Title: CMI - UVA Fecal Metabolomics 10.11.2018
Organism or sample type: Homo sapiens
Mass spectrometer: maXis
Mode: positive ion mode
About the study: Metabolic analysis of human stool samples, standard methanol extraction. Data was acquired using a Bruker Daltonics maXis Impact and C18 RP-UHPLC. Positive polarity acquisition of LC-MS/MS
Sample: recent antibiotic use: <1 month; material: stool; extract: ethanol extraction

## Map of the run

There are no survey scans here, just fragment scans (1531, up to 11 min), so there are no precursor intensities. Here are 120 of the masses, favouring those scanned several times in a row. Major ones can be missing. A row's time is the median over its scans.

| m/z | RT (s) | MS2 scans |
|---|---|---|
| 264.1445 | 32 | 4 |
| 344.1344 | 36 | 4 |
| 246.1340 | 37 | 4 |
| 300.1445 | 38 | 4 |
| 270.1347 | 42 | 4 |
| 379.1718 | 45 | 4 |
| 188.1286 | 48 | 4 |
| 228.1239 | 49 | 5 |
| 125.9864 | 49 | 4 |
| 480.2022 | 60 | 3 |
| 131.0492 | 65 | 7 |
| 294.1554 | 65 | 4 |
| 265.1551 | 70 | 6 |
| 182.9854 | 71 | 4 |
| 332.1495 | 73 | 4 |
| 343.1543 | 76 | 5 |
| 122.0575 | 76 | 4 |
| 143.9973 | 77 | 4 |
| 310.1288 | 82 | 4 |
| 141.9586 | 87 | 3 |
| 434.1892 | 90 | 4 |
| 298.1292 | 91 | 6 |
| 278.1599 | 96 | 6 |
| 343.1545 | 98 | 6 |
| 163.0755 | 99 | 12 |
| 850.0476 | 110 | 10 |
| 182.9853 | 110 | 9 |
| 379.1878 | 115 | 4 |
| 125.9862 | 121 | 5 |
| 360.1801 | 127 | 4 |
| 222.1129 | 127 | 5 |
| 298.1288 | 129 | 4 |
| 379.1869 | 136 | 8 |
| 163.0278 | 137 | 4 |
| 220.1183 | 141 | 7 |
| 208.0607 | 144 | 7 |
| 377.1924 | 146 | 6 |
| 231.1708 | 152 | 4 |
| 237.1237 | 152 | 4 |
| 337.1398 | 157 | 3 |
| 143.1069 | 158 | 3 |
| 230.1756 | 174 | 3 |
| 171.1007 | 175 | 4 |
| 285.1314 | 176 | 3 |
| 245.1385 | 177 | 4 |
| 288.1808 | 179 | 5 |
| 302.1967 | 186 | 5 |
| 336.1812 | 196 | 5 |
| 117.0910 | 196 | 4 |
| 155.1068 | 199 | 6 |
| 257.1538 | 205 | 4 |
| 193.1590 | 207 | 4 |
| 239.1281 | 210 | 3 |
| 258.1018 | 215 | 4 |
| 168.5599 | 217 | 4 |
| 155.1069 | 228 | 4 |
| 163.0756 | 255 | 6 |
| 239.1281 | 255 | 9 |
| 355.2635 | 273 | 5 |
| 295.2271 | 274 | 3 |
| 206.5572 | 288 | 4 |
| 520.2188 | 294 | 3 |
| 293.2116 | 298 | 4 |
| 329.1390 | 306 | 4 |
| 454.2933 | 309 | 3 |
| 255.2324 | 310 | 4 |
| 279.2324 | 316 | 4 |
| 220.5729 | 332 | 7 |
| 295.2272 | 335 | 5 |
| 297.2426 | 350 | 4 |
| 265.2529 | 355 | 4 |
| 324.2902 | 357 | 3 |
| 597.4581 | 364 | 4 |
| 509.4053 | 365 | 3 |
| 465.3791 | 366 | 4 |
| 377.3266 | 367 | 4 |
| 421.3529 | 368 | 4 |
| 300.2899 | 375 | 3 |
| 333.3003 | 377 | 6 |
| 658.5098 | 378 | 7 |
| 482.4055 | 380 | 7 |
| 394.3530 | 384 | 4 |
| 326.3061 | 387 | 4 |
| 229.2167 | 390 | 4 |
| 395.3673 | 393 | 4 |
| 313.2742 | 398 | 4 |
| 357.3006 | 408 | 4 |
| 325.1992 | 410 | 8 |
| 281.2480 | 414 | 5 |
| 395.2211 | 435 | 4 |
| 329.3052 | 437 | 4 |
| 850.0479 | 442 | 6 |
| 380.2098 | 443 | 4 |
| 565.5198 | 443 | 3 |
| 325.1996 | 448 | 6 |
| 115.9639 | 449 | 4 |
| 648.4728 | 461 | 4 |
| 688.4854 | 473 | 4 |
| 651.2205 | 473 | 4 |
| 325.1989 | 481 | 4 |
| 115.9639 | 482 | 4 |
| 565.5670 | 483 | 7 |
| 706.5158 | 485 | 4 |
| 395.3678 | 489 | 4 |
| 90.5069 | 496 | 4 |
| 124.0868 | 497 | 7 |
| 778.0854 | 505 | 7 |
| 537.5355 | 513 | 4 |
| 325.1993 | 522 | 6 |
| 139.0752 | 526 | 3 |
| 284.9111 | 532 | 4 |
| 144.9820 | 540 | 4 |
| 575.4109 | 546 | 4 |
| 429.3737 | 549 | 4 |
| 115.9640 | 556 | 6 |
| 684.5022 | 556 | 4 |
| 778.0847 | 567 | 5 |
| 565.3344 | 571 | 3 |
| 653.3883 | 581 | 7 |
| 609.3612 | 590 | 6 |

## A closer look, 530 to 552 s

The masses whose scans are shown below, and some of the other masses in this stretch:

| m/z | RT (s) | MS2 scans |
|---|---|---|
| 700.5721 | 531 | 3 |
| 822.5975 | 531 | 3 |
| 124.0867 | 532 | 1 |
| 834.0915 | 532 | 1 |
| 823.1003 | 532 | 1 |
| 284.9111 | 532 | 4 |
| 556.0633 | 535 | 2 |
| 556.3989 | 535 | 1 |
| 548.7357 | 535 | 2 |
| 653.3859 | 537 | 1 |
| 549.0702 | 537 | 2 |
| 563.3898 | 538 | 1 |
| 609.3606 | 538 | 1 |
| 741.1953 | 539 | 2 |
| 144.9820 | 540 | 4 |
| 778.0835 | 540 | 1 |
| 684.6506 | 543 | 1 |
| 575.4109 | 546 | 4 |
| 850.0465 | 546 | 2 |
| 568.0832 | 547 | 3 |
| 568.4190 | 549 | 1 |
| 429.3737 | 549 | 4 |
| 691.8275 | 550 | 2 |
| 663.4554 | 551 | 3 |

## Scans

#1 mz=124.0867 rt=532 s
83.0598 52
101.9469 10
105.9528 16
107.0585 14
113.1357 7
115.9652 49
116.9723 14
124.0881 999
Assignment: Ion formula C6H10N3+; adduct and structure open. This scan alone may not settle the call.

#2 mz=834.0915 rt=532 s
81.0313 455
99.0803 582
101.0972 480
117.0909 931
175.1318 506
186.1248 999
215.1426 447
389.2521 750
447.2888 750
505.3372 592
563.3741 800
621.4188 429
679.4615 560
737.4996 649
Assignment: By mass alone: 117.0909 C6H13O2+, 99.0803 C6H11O+. Formula: undetermined. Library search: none.

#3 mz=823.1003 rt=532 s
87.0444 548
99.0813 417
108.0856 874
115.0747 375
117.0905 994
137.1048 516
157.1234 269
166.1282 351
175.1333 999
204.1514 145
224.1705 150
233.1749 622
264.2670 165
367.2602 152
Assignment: By mass alone: 117.0905 C6H13O2+, 87.0444 C4H7O2+. Formula: undetermined. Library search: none.

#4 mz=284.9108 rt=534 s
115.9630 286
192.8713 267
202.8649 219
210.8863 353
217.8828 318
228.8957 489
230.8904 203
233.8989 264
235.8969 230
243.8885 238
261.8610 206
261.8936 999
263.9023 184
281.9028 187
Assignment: Reads as inorganic or metal-containing ion. Confidence 0.65.

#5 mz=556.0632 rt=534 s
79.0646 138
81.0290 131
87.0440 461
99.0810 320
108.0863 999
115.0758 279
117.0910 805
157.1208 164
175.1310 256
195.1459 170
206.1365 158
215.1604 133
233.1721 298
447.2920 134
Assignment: Ion formula probably C22H18Cl2F6N3O3+. This scan alone may not settle the call. Confidence 0.72.
Possible structures for C22H17Cl2F6N3O3 [M+H]+ (probability): Fluralaner, Cc1cc(C2=NOC(c3cc(Cl)cc(Cl)c3)(C(F)(F)F)C2)ccc1C(=O)NCC(O)=NCC(F)(F)F: 16%; none of these: 84%
Peak formulas, by exact mass: 117.0910 = C6H13O2+; 115.0758 = C6H11O2+; 99.0810 = C6H11O+; 87.0440 = C4H7O2+

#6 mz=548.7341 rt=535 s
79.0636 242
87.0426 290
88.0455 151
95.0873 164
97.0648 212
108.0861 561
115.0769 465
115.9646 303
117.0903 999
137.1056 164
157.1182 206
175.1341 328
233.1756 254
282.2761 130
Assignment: By mass alone: 97.0648 C6H9O+. Formula: undetermined. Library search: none.

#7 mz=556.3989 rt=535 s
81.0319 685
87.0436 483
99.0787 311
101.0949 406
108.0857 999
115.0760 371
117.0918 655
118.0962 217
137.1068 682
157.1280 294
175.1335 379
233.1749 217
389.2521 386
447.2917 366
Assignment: By mass alone: 137.1068 C8H13N2+, 87.0436 C4H7O2+. Formula: undetermined. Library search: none.

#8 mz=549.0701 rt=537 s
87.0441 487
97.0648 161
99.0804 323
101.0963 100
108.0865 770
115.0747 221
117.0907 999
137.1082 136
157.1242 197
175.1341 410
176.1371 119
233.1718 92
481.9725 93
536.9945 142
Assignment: By mass alone: 117.0907 C6H13O2+, 101.0963 C6H13O+, 99.0804 C6H11O+, 97.0648 C6H9O+, 87.0441 C4H7O2+. Formula: undetermined. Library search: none.

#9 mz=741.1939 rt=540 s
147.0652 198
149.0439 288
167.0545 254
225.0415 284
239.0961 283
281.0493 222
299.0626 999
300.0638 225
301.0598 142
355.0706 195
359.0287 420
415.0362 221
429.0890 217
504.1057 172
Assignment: By mass alone: 147.0652 C6H11O4+. Formula: undetermined. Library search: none.

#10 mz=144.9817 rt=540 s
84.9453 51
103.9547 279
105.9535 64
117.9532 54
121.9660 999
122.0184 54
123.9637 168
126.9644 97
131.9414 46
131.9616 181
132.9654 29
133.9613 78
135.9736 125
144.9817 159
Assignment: Reads as inorganic or metal-containing ion. Confidence 0.80.

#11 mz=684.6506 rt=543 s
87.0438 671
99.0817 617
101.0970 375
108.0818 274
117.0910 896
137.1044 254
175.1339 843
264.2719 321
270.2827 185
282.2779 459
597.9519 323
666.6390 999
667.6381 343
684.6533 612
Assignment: Likely the lipid Cer 42:0;O4 (C42H85NO5, [M+H]+).

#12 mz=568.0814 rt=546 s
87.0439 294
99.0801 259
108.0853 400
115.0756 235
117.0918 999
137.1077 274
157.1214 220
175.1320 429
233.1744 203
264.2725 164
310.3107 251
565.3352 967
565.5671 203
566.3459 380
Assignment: By mass alone: 137.1077 C8H13N2+, 115.0756 C6H11O2+, 99.0801 C6H11O+, 87.0439 C4H7O2+. Formula: undetermined. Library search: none.

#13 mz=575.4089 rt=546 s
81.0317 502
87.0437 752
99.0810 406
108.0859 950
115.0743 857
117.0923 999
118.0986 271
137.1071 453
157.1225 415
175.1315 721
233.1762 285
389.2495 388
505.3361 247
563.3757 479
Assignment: By mass alone: 157.1225 C9H17O2+, 137.1071 C8H13N2+, 87.0437 C4H7O2+. Formula: undetermined. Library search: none.

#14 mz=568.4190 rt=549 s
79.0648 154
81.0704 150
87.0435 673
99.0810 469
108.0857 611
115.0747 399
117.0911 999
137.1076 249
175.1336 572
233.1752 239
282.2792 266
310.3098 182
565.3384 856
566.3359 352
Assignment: By mass alone: 137.1076 C8H13N2+, 117.0911 C6H13O2+. Formula: undetermined. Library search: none.

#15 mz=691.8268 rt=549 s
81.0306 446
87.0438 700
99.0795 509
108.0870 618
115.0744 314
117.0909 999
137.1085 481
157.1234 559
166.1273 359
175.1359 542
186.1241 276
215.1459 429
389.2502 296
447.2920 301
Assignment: By mass alone: 117.0909 C6H13O2+, 87.0438 C4H7O2+. Formula: undetermined. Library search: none.

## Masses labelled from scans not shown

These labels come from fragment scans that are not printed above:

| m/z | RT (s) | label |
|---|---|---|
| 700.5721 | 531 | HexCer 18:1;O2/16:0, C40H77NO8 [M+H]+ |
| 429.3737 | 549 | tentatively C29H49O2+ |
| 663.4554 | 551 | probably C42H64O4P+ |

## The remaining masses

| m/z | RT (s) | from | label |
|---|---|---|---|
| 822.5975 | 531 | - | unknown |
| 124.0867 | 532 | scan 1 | probably C6H10N3+ |
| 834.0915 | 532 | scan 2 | unknown |
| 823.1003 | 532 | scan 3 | unknown |
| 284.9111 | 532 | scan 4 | probably an inorganic or metal-containing ion |
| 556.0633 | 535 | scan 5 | tentatively C22H18Cl2F6N3O3+ |
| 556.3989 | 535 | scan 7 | unknown |
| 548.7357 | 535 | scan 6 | unknown |
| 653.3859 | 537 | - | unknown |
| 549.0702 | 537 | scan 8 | unknown |
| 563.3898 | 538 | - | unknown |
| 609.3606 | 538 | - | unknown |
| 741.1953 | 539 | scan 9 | unknown |
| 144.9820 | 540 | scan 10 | probably an inorganic or metal-containing ion |
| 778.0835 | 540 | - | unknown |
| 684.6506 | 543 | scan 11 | likely Cer 42:0;O4, C42H85NO5 [M+H]+ |
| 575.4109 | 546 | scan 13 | unknown |
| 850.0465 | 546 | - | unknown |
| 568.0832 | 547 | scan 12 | unknown |
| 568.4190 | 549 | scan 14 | unknown |
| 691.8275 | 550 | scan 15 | unknown |